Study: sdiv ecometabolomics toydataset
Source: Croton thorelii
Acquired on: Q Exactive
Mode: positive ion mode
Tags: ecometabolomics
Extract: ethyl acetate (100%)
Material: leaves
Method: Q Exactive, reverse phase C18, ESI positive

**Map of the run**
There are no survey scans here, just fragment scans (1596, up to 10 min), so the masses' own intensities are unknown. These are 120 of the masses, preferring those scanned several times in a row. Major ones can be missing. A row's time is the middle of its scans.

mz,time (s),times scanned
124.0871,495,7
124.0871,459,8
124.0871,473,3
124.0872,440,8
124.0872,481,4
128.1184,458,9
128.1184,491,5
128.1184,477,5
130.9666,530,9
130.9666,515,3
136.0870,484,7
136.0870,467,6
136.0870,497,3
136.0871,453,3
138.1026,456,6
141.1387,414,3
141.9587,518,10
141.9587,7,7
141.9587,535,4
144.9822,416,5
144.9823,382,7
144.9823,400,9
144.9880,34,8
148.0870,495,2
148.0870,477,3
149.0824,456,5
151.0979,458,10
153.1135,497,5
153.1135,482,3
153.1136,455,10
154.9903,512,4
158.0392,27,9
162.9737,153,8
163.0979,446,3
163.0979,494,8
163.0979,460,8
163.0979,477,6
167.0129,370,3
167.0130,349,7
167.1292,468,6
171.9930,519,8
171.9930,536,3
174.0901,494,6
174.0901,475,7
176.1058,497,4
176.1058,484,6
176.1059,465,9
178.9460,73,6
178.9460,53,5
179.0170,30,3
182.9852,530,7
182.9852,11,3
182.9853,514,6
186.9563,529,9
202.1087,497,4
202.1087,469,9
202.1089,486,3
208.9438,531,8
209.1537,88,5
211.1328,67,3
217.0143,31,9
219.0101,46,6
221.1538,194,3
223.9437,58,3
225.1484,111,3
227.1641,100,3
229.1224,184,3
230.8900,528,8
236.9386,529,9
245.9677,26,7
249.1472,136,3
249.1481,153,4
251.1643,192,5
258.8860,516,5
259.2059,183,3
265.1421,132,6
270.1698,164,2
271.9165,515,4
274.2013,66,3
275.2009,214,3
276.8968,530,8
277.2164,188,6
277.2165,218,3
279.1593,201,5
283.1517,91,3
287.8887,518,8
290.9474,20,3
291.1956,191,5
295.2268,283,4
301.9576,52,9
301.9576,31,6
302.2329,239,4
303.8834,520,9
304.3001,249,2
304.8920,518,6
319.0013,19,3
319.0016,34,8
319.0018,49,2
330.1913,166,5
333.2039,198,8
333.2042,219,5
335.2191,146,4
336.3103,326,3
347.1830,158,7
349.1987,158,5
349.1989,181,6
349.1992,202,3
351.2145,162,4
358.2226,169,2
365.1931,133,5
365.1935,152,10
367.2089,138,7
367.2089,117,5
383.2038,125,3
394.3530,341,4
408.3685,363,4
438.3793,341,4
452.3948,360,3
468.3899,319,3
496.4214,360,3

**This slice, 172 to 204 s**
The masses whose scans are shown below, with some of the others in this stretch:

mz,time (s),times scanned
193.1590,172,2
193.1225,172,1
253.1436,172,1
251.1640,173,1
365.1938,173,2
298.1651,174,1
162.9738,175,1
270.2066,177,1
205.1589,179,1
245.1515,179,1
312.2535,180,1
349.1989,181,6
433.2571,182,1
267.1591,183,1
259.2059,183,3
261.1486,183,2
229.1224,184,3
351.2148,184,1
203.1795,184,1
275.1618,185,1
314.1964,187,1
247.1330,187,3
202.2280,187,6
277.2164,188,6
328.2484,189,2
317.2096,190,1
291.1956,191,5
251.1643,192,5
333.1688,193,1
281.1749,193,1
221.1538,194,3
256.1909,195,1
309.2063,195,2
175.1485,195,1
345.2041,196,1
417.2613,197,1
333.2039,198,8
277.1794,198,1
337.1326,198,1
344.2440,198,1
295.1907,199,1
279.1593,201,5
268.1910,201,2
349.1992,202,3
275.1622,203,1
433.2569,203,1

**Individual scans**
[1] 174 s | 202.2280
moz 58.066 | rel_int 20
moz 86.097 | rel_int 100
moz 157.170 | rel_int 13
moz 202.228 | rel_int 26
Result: Composition C11H28N3+; not identified further. Class: Organonitrogen compounds.
Peaks:
- 58.066 C3H8N+
- 86.097 C5H12N+
- 157.170 C9H21N2+ loss of C2H7N
- 202.228 C11H28N3+ precursor
Chance of each structure for C11H27N3 [M+H]+:
- 2,6,10-Trimethyl-2,6,10-triazaundecane, CN(C)CCCN(C)CCCN(C)C, p=0.51
- none of these, p=0.49

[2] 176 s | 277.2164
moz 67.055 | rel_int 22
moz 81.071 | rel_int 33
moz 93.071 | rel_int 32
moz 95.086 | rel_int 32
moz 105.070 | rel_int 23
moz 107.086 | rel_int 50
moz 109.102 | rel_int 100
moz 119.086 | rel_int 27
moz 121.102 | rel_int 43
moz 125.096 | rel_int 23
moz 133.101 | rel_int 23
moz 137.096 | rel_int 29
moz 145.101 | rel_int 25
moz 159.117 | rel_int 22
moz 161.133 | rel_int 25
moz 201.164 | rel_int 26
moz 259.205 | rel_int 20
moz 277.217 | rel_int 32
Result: Composition C18H29O2+; not identified further.
Peaks:
- 67.055 C5H7+
- 81.071 C6H9+
- 93.071 C7H9+
- 95.086 C7H11+
- 105.070 C8H9+
- 107.086 C8H11+
- 109.102 C8H13+
- 119.086 C9H11+
- 121.102 C9H13+
- 125.096 C8H13O+
- 133.101 C10H13+
- 137.096 C9H13O+
- 145.101 C11H13+
- 159.117 C12H15+
- 161.133 C12H17+
- 201.164 C15H21+ loss of C3H8O2
- 277.217 C18H29O2+ precursor

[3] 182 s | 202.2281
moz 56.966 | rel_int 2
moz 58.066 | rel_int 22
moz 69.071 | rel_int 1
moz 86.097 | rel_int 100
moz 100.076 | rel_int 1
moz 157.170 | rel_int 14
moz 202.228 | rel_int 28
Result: Composition C11H28N3+; not identified further. Class: Organonitrogen compounds.
Peaks:
- 58.066 C3H8N+
- 86.097 C5H12N+
- 157.170 C9H21N2+ loss of C2H7N
- 202.228 C11H28N3+ precursor
Chance of each structure for C11H27N3 [M+H]+:
- 2,6,10-Trimethyl-2,6,10-triazaundecane, CN(C)CCCN(C)CCCN(C)C, p=0.51
- none of these, p=0.49

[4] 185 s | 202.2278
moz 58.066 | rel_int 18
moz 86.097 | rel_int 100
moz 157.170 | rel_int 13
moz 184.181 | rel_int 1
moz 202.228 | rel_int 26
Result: Composition C11H28N3+; not identified further. Class: Organonitrogen compounds.
Peaks:
- 58.066 C3H8N+
- 86.097 C5H12N+
- 157.170 C9H21N2+ loss of C2H7N
- 202.228 C11H28N3+ precursor
Chance of each structure for C11H27N3 [M+H]+:
- 2,6,10-Trimethyl-2,6,10-triazaundecane, CN(C)CCCN(C)CCCN(C)C, p=0.51
- none of these, p=0.49

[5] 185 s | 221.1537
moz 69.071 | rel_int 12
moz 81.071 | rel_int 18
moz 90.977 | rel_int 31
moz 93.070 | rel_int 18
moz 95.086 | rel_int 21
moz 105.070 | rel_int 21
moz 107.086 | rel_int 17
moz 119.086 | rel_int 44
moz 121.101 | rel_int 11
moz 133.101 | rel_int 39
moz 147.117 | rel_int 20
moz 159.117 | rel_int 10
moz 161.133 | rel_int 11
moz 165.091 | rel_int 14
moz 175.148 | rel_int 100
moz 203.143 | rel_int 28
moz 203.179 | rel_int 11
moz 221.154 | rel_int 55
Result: Composition C14H21O2+; not identified further.
Peaks:
- 69.071 C5H9+
- 81.071 C6H9+
- 93.070 C7H9+
- 95.086 C7H11+
- 105.070 C8H9+
- 107.086 C8H11+
- 119.086 C9H11+
- 121.101 C9H13+
- 133.101 C10H13+ loss of C4H8O2
- 147.117 C11H15+ loss of C3H6O2
- 159.117 C12H15+ loss of C2H6O2
- 161.133 C12H17+ loss of C2H4O2
- 165.091 C10H13O2+ loss of C4H8
- 175.148 C13H19+ loss of CH2O2
- 203.143 C14H19O+ loss of H2O
- 221.154 C14H21O2+ precursor
Chance of each structure:
- 1-oxacyclopentadeca-7,10,13-trien-2-one, O=C1CCCCC=CCC=CCC=CCO1 as [M+H]+, p=0.06
- 1a,1b-dihomo-jasmonic acid, CCC=CCC1C(=O)CCC1CCCC(=O)O as [M+H-H2O]+, p=0.06
- C=C1CCC=C(C)CCC2CC(=O)OCC12 as [M+H]+, p=0.03
- none of these, p=0.85

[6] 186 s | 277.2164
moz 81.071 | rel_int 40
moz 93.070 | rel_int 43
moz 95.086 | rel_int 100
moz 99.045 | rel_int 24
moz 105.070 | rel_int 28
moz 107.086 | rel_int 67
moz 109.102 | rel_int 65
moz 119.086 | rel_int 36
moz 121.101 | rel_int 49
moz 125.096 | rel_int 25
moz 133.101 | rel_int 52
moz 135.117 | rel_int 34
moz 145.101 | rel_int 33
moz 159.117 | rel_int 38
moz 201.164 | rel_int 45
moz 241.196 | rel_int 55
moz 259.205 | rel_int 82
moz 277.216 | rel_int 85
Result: Composition C18H29O2+; not identified further.
Peaks:
- 81.071 C6H9+
- 93.070 C7H9+
- 95.086 C7H11+
- 99.045 C5H7O2+
- 105.070 C8H9+
- 107.086 C8H11+
- 109.102 C8H13+
- 119.086 C9H11+
- 121.101 C9H13+
- 125.096 C8H13O+
- 133.101 C10H13+
- 135.117 C10H15+
- 145.101 C11H13+
- 159.117 C12H15+
- 201.164 C15H21+ loss of C3H8O2
- 241.196 C18H25+ loss of 2 H2O
- 277.216 C18H29O2+ precursor

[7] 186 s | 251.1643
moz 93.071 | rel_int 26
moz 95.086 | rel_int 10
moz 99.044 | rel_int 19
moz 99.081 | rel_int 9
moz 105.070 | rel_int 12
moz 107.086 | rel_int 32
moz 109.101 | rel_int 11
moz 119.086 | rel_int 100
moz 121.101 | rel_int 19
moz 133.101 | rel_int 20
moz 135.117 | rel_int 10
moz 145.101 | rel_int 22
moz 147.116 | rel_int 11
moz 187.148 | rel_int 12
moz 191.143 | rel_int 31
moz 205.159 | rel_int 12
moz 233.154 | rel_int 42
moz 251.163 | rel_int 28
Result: C15H23O3+; most likely C15H22O3 as [M+H]+. No structure assigned.
Peaks:
- 93.071 C7H9+
- 95.086 C7H11+
- 99.044 C5H7O2+
- 99.081 C6H11O+
- 105.070 C8H9+
- 107.086 C8H11+
- 109.101 C8H13+
- 119.086 C9H11+
- 121.101 C9H13+
- 133.101 C10H13+
- 135.117 C10H15+
- 145.101 C11H13+
- 147.116 C11H15+
- 187.148 C14H19+ loss of CH2O2 + H2O
- 191.143 C13H19O+ loss of C2H4O2
- 205.159 C14H21O+ loss of CH2O2
- 233.154 C15H21O2+ loss of H2O
- 251.163 C15H23O3+ precursor
Chance of each structure for C15H22O3 [M+H]+:
- 2-cis,4-trans-xanthoxin, CC(C=CC12OC1(C)CC(O)CC2(C)C)=CC=O, p=0.41
- none of these, p=0.59

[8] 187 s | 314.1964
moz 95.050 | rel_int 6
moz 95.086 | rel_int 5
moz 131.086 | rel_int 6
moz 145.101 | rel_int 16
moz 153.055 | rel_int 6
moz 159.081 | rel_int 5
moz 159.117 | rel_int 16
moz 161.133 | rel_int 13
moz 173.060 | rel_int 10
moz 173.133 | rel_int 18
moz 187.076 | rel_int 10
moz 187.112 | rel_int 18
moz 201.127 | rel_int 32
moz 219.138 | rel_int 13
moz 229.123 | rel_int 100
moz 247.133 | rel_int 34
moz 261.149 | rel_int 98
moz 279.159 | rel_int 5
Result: Tentative composition C16H28NO5+.
Peaks:
- 95.050 C6H7O+
- 95.086 C7H11+
- 131.086 C10H11+
- 145.101 C11H13+
- 153.055 C8H9O3+
- 159.081 C11H11O+
- 159.117 C12H15+
- 161.133 C12H17+
- 173.133 C13H17+
- 187.112 C13H15O+
- 201.127 C14H17O+
- 219.138 C14H19O2+
- 229.123 C15H17O2+
- 247.133 C15H19O3+
- 261.149 C16H21O3+ loss of 2 H2O + NH3
- 279.159 C16H23O4+ loss of H2O + NH3

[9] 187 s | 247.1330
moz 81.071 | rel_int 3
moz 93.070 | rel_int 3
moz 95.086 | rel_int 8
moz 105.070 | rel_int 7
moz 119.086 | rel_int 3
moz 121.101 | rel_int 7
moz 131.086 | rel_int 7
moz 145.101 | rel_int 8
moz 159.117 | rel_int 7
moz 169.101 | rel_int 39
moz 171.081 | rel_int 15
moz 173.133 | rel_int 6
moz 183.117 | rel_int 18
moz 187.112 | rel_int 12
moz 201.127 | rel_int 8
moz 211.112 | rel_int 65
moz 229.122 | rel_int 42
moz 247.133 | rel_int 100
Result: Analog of parthenolide (C=C1C(=O)OC2C1CCC(C)=CCCC1(C)OC21); mass difference -2.0157, -H2. Ion C15H19O3+, neutral C15H18O3. The scaffold is a hypothesis.
Peaks:
- 81.071 C6H9+
- 93.070 C7H9+
- 95.086 C7H11+
- 105.070 C8H9+
- 119.086 C9H11+
- 121.101 C9H13+
- 131.086 C10H11+
- 145.101 C11H13+
- 159.117 C12H15+ loss of C3H4O3
- 169.101 C13H13+ loss of C2H6O3
- 171.081 C12H11O+ loss of C3H8O2
- 173.133 C13H17+ loss of C2H2O3
- 183.117 C14H15+ loss of CH2O2 + H2O
- 187.112 C13H15O+ loss of C2H4O2
- 201.127 C14H17O+ loss of CH2O2
- 211.112 C15H15O+ loss of 2 H2O
- 229.122 C15H17O2+ loss of H2O
- 247.133 C15H19O3+ precursor

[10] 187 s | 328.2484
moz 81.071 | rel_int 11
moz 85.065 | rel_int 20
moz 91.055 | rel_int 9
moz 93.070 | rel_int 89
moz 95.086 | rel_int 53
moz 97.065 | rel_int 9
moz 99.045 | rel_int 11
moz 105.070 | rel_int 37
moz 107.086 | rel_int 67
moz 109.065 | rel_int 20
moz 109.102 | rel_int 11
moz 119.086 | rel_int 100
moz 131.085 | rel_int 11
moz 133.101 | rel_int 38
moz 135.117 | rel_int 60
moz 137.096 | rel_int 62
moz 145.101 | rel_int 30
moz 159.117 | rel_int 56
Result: C18H34NO4+; most likely C18H30O4 as [M+NH4]+. No structure assigned. Class: Prenol lipids.
Peaks:
- 81.071 C6H9+
- 85.065 C5H9O+
- 91.055 C7H7+
- 93.070 C7H9+
- 95.086 C7H11+
- 97.065 C6H9O+
- 99.045 C5H7O2+
- 105.070 C8H9+
- 107.086 C8H11+
- 109.065 C7H9O+
- 109.102 C8H13+
- 119.086 C9H11+
- 131.085 C10H11+
- 133.101 C10H13+
- 135.117 C10H15+
- 137.096 C9H13O+
- 145.101 C11H13+
- 159.117 C12H15+

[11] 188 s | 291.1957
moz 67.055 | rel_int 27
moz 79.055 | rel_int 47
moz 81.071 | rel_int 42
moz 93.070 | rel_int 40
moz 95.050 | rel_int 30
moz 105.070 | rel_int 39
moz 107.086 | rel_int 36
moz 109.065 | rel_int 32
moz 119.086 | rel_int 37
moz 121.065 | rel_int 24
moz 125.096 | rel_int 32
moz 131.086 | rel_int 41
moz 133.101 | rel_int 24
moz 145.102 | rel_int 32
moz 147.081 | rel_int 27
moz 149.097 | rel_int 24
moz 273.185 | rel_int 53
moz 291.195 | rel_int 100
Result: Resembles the [M+H-H2O]+ spectrum of FA 18:3;O2 (m/z 293.2111); the precursor differs by -H2. That gives C18H27O3+. The link is tentative.
Peaks:
- 67.055 C5H7+
- 79.055 C6H7+
- 81.071 C6H9+
- 93.070 C7H9+
- 95.050 C6H7O+
- 105.070 C8H9+
- 107.086 C8H11+
- 109.065 C7H9O+
- 119.086 C9H11+
- 121.065 C8H9O+
- 125.096 C8H13O+
- 131.086 C10H11+
- 133.101 C10H13+
- 145.102 C11H13+
- 147.081 C10H11O+
- 149.097 C10H13O+
- 273.185 C18H25O2+ loss of H2O
- 291.195 C18H27O3+ precursor

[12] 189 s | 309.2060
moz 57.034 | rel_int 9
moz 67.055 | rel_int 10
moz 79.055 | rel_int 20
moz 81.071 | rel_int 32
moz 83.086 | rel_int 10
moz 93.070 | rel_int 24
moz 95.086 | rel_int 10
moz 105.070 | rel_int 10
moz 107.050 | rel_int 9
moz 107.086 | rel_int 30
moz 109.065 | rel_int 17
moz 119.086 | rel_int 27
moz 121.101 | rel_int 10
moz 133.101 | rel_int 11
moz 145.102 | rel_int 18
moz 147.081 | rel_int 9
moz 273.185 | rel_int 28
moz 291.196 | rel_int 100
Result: Composition C18H29O4+; not identified further.
Peaks:
- 57.034 C3H5O+
- 67.055 C5H7+
- 79.055 C6H7+
- 81.071 C6H9+
- 83.086 C6H11+
- 93.070 C7H9+
- 95.086 C7H11+
- 105.070 C8H9+
- 107.050 C7H7O+
- 107.086 C8H11+
- 109.065 C7H9O+
- 119.086 C9H11+
- 121.101 C9H13+
- 133.101 C10H13+
- 145.102 C11H13+
- 147.081 C10H11O+
- 291.196 C18H27O3+ loss of H2O

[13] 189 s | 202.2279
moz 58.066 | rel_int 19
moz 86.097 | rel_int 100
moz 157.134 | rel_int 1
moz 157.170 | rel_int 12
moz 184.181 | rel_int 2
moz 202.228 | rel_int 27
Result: Composition C11H28N3+; not identified further. Class: Organonitrogen compounds.
Peaks:
- 58.066 C3H8N+
- 86.097 C5H12N+
- 157.170 C9H21N2+ loss of C2H7N
- 202.228 C11H28N3+ precursor
Chance of each structure for C11H27N3 [M+H]+:
- 2,6,10-Trimethyl-2,6,10-triazaundecane, CN(C)CCCN(C)CCCN(C)C, p=0.51
- none of these, p=0.49

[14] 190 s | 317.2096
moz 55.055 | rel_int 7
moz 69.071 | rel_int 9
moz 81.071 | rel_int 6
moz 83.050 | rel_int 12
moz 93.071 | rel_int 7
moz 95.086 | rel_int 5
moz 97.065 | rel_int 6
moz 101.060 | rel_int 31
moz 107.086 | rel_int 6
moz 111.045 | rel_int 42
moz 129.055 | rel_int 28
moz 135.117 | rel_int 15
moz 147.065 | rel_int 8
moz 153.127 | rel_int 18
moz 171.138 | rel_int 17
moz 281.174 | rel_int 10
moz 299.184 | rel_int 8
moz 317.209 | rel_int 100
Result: Tentative composition C18H30NaO3+. Another ion of the same compound would help confirm this.
Peaks:
- 55.055 C4H7+
- 69.071 C5H9+
- 81.071 C6H9+
- 83.050 C5H7O+
- 93.071 C7H9+
- 95.086 C7H11+
- 97.065 C6H9O+
- 101.060 C5H9O2+
- 107.086 C8H11+
- 111.045 C6H7O2+
- 129.055 C6H9O3+
- 135.117 C10H15+
- 153.127 C10H17O+
- 171.138 C10H19O2+
- 317.209 C18H30NaO3+ precursor

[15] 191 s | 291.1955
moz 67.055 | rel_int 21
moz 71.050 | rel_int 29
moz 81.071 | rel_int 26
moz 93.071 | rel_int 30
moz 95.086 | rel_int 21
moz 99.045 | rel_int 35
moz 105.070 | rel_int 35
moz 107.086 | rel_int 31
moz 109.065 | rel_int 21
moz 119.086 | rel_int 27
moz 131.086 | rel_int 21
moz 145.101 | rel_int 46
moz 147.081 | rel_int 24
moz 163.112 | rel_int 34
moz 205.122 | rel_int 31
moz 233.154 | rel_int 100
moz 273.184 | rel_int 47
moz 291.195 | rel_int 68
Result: Composition C18H27O3+; not identified further.
Peaks:
- 67.055 C5H7+
- 71.050 C4H7O+
- 81.071 C6H9+
- 93.071 C7H9+
- 95.086 C7H11+
- 99.045 C5H7O2+
- 105.070 C8H9+
- 107.086 C8H11+
- 109.065 C7H9O+
- 119.086 C9H11+
- 131.086 C10H11+
- 145.101 C11H13+
- 147.081 C10H11O+
- 163.112 C11H15O+
- 205.122 C13H17O2+ loss of C5H10O
- 233.154 C15H21O2+ loss of C3H6O
- 291.195 C18H27O3+ precursor

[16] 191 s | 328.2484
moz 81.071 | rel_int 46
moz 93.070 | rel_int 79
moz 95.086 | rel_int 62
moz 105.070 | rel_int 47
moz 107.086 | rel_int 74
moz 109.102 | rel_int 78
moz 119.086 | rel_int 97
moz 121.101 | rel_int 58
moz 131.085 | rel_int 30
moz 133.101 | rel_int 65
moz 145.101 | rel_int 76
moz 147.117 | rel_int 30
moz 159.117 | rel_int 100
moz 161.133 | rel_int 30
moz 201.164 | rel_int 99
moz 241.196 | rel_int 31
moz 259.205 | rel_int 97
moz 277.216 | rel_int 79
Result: C18H34NO4+; most likely C18H30O4 as [M+NH4]+. No structure assigned. Class: Prenol lipids.
Peaks:
- 81.071 C6H9+
- 93.070 C7H9+
- 95.086 C7H11+
- 105.070 C8H9+
- 107.086 C8H11+
- 109.102 C8H13+
- 119.086 C9H11+
- 121.101 C9H13+
- 131.085 C10H11+
- 133.101 C10H13+
- 145.101 C11H13+
- 147.117 C11H15+
- 159.117 C12H15+
- 161.133 C12H17+
- 201.164 C15H21+

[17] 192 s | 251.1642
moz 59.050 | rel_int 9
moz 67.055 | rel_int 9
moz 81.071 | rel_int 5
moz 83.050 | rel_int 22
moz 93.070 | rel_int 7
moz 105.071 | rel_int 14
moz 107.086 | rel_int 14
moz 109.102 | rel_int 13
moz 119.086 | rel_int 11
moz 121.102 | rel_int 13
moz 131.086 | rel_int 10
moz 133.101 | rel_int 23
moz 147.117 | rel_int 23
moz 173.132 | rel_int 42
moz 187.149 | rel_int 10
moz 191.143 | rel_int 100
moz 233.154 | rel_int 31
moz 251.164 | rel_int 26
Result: C15H23O3+; most likely C15H22O3 as [M+H]+. No structure assigned.
Peaks:
- 59.050 C3H7O+
- 67.055 C5H7+
- 81.071 C6H9+
- 83.050 C5H7O+
- 93.070 C7H9+
- 105.071 C8H9+
- 107.086 C8H11+
- 109.102 C8H13+
- 119.086 C9H11+
- 121.102 C9H13+
- 131.086 C10H11+
- 133.101 C10H13+
- 147.117 C11H15+
- 173.132 C13H17+ loss of C2H6O3
- 187.149 C14H19+ loss of CH2O2 + H2O
- 191.143 C13H19O+ loss of C2H4O2
- 233.154 C15H21O2+ loss of H2O
- 251.164 C15H23O3+ precursor

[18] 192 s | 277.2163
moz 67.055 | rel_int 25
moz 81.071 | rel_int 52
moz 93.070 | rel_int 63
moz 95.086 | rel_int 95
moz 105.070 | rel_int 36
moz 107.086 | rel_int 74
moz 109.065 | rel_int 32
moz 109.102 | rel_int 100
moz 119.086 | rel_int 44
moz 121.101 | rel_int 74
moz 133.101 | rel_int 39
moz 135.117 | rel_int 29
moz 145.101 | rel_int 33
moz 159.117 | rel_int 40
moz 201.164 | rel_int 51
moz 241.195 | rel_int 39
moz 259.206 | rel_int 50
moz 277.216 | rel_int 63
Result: Composition C18H29O2+; not identified further.
Peaks:
- 67.055 C5H7+
- 81.071 C6H9+
- 93.070 C7H9+
- 95.086 C7H11+
- 105.070 C8H9+
- 107.086 C8H11+
- 109.065 C7H9O+
- 109.102 C8H13+
- 119.086 C9H11+
- 121.101 C9H13+
- 133.101 C10H13+
- 135.117 C10H15+
- 145.101 C11H13+
- 159.117 C12H15+
- 201.164 C15H21+ loss of C3H8O2
- 259.206 C18H27O+ loss of H2O
- 277.216 C18H29O2+ precursor

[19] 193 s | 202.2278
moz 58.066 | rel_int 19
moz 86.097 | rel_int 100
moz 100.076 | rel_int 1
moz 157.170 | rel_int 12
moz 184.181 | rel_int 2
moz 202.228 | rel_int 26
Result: Composition C11H28N3+; not identified further. Class: Organonitrogen compounds.
Peaks:
- 58.066 C3H8N+
- 86.097 C5H12N+
- 157.170 C9H21N2+ loss of C2H7N
- 202.228 C11H28N3+ precursor
Chance of each structure for C11H27N3 [M+H]+:
- 2,6,10-Trimethyl-2,6,10-triazaundecane, CN(C)CCCN(C)CCCN(C)C, p=0.51
- none of these, p=0.49

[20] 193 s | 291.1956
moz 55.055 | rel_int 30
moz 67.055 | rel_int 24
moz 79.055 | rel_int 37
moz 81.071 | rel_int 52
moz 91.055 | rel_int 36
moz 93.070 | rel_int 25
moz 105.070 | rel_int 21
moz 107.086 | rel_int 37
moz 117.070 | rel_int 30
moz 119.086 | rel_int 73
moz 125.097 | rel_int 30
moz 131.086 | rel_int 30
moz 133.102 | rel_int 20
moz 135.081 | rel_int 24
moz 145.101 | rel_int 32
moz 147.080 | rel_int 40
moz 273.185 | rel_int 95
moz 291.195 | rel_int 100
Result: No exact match. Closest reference: FA 18:4;O ([M+H]+ 293.2111), shifted by -2.0157 (-H2). So [M+H]+ of C18H26O3. Most simply two fewer hydrogens (one more ring or double bond), position undetermined. The link is tentative.
Peaks:
- 55.055 C4H7+
- 67.055 C5H7+
- 79.055 C6H7+
- 81.071 C6H9+
- 91.055 C7H7+
- 93.070 C7H9+
- 105.070 C8H9+
- 107.086 C8H11+
- 117.070 C9H9+
- 119.086 C9H11+
- 125.097 C8H13O+
- 131.086 C10H11+
- 133.102 C10H13+
- 135.081 C9H11O+
- 145.101 C11H13+
- 147.080 C10H11O+
- 273.185 C18H25O2+ loss of H2O
- 291.195 C18H27O3+ precursor

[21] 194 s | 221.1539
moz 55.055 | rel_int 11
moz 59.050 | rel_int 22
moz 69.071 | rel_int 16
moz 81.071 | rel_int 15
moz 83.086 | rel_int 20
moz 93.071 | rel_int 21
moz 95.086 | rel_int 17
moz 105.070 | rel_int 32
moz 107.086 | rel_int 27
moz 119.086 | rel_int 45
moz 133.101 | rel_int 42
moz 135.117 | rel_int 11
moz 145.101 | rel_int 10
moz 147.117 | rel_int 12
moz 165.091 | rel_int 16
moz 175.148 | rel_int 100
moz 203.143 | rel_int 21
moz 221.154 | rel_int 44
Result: Composition C14H21O2+; not identified further.
Peaks:
- 55.055 C4H7+
- 59.050 C3H7O+
- 69.071 C5H9+
- 81.071 C6H9+
- 83.086 C6H11+
- 93.071 C7H9+
- 95.086 C7H11+
- 105.070 C8H9+
- 107.086 C8H11+
- 119.086 C9H11+
- 133.101 C10H13+ loss of C4H8O2
- 135.117 C10H15+ loss of C4H6O2
- 145.101 C11H13+ loss of C3H8O2
- 147.117 C11H15+ loss of C3H6O2
- 165.091 C10H13O2+ loss of C4H8
- 175.148 C13H19+ loss of CH2O2
- 203.143 C14H19O+ loss of H2O
- 221.154 C14H21O2+ precursor

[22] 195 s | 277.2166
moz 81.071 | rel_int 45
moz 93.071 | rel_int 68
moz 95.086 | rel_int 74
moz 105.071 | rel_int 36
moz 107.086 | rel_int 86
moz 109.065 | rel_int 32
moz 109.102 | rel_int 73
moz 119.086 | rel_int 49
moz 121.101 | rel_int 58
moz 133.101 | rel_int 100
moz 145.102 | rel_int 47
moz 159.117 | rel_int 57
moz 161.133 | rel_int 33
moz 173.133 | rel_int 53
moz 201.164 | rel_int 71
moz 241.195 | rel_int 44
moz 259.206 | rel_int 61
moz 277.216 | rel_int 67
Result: Composition C18H29O2+; not identified further.
Peaks:
- 81.071 C6H9+
- 93.071 C7H9+
- 95.086 C7H11+
- 105.071 C8H9+
- 107.086 C8H11+
- 109.065 C7H9O+
- 109.102 C8H13+
- 119.086 C9H11+
- 121.101 C9H13+
- 133.101 C10H13+
- 145.102 C11H13+
- 159.117 C12H15+
- 161.133 C12H17+
- 173.133 C13H17+
- 201.164 C15H21+ loss of C3H8O2
- 241.195 C18H25+ loss of 2 H2O
- 259.206 C18H27O+ loss of H2O
- 277.216 C18H29O2+ precursor

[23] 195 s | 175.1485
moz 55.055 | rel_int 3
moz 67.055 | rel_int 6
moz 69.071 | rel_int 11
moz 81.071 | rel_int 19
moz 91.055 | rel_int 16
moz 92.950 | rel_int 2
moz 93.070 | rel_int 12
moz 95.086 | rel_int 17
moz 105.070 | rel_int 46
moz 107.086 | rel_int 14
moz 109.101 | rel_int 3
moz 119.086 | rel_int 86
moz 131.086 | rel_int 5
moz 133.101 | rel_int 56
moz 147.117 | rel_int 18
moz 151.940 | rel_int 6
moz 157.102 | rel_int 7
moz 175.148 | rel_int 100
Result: Composition C13H19+; not identified further.
Peaks:
- 67.055 C5H7+
- 69.071 C5H9+
- 81.071 C6H9+ loss of C7H10
- 91.055 C7H7+ loss of C6H12
- 93.070 C7H9+ loss of C6H10
- 95.086 C7H11+ loss of C6H8
- 105.070 C8H9+ loss of C5H10
- 107.086 C8H11+ loss of C5H8
- 119.086 C9H11+ loss of C4H8
- 131.086 C10H11+ loss of C3H8
- 133.101 C10H13+ loss of C3H6
- 147.117 C11H15+ loss of C2H4
- 175.148 C13H19+ precursor
Chance of each structure for C13H20O [M+H-H2O]+:
- 2,5,5-trimethyl-1,3,6,7-tetrahydronaphthalen-2-ol, CC1(O)CC=C2C(=CCCC2(C)C)C1, p=0.12
- CC1=CC2=CC(O)CC(C)(C)C2CC1 (in silico), p=0.03
- none of these, p=0.85

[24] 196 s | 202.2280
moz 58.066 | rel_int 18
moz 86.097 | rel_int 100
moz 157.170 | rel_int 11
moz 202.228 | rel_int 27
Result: Composition C11H28N3+; not identified further. Class: Organonitrogen compounds.
Peaks:
- 58.066 C3H8N+
- 86.097 C5H12N+
- 157.170 C9H21N2+ loss of C2H7N
- 202.228 C11H28N3+ precursor
Chance of each structure for C11H27N3 [M+H]+:
- 2,6,10-Trimethyl-2,6,10-triazaundecane, CN(C)CCCN(C)CCCN(C)C, p=0.51
- none of these, p=0.49

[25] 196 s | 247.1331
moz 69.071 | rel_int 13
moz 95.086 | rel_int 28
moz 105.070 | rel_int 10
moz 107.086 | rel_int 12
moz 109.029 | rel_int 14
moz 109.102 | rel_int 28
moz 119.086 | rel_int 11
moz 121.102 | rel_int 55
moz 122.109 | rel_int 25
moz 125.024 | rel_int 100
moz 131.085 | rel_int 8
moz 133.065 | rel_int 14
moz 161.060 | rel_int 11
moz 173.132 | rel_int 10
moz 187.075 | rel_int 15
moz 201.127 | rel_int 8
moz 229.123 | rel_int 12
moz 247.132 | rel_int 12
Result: Composition C15H19O3+; not identified further.
Peaks:
- 69.071 C5H9+
- 95.086 C7H11+
- 105.070 C8H9+
- 107.086 C8H11+
- 109.029 C6H5O2+
- 109.102 C8H13+
- 119.086 C9H11+
- 121.102 C9H13+
- 125.024 C6H5O3+
- 133.065 C9H9O+
- 161.060 C10H9O2+ loss of C5H10O
- 173.132 C13H17+ loss of C2H2O3
- 187.075 C12H11O2+ loss of C3H8O
- 201.127 C14H17O+ loss of CH2O2
- 229.123 C15H17O2+ loss of H2O
- 247.132 C15H19O3+ precursor

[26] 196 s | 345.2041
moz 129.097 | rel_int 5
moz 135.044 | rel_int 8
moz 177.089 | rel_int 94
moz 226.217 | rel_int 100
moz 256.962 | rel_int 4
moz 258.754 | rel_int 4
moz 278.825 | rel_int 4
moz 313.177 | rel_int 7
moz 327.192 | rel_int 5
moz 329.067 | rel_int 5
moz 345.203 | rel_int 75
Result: Composition C19H30NaO4+; not identified further. Another ion of the same compound would help confirm this.

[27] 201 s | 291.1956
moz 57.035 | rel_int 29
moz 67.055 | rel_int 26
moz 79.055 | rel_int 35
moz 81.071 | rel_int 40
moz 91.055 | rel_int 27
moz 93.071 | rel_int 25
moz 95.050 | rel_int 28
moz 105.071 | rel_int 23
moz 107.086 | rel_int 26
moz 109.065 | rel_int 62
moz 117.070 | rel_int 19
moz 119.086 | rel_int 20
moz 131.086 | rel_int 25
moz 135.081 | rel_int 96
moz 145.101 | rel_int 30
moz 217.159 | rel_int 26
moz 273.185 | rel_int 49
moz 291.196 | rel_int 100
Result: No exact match. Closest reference: FA 18:3;O2 ([M+H-H2O]+ 293.2111), shifted by -2.0157 (-H2). Ion formula C18H27O3+. Treat the relationship as a lead only.
Peaks:
- 57.035 C3H5O+
- 67.055 C5H7+
- 79.055 C6H7+
- 81.071 C6H9+
- 91.055 C7H7+
- 93.071 C7H9+
- 95.050 C6H7O+
- 105.071 C8H9+
- 107.086 C8H11+
- 109.065 C7H9O+
- 117.070 C9H9+
- 119.086 C9H11+
- 131.086 C10H11+
- 135.081 C9H11O+
- 145.101 C11H13+
- 273.185 C18H25O2+ loss of H2O
- 291.196 C18H27O3+ precursor

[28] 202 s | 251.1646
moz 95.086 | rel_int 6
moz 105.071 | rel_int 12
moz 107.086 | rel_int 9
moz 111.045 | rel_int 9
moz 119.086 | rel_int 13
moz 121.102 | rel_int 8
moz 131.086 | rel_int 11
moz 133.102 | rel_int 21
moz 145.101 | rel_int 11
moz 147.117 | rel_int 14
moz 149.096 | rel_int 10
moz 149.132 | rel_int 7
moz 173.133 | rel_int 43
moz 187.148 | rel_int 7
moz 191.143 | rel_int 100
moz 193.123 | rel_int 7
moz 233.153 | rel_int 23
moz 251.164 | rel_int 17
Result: Composition C15H23O3+; not identified further.
Peaks:
- 95.086 C7H11+
- 105.071 C8H9+
- 107.086 C8H11+
- 111.045 C6H7O2+
- 119.086 C9H11+
- 121.102 C9H13+
- 131.086 C10H11+
- 133.102 C10H13+
- 145.101 C11H13+
- 147.117 C11H15+
- 149.096 C10H13O+
- 149.132 C11H17+
- 173.133 C13H17+ loss of C2H6O3
- 187.148 C14H19+ loss of CH2O2 + H2O
- 191.143 C13H19O+ loss of C2H4O2
- 193.123 C12H17O2+ loss of C3H6O
- 233.153 C15H21O2+ loss of H2O
- 251.164 C15H23O3+ precursor

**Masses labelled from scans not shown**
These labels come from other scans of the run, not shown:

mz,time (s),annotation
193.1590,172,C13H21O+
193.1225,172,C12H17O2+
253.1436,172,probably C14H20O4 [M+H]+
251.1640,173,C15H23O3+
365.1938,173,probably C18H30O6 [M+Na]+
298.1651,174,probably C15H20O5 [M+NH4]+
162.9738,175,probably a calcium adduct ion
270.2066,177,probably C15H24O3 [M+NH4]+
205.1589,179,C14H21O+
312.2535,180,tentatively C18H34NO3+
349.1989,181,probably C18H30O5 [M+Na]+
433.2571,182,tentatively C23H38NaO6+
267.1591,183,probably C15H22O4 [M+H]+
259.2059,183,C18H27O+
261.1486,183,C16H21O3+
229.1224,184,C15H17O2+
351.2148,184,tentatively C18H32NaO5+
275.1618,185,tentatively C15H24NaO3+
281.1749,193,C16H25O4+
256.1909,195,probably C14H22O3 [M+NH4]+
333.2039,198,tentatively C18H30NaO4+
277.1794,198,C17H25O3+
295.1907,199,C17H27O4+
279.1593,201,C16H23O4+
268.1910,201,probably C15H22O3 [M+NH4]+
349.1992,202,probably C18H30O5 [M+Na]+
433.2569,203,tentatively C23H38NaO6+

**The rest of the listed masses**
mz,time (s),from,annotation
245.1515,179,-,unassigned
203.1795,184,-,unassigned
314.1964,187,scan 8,tentatively C16H28NO5+
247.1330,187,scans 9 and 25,C15H19O3+
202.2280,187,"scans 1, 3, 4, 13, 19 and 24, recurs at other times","C11H28N3+ (perhaps background, or a peak's tail)"
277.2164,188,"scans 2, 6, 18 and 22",C18H29O2+
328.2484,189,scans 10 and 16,probably C18H30O4 [M+NH4]+
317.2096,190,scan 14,tentatively C18H30NaO3+
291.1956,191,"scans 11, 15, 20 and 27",probably C18H26O3 [M+H]+
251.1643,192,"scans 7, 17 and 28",probably C15H22O3 [M+H]+
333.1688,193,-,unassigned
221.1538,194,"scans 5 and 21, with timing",probably [M+H-H2O]+ of the molecule that gives 256.1909 (C14H22O3)
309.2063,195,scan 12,C18H29O4+
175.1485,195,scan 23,C13H19+
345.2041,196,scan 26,probably C19H30NaO4+
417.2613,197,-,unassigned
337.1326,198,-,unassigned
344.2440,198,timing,probably [M+NH4]+ of the molecule that gives 349.1992 (C18H30O5)
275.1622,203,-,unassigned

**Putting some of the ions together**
- At 195 s, 2 masses probably come from one molecule, C14H22O3: 256.1909 [M+NH4]+ and 221.1538 [M+H-H2O]+.
- At 202 s, 2 masses probably come from one molecule, C18H30O5: 349.1992 [M+Na]+ and 344.2440 [M+NH4]+.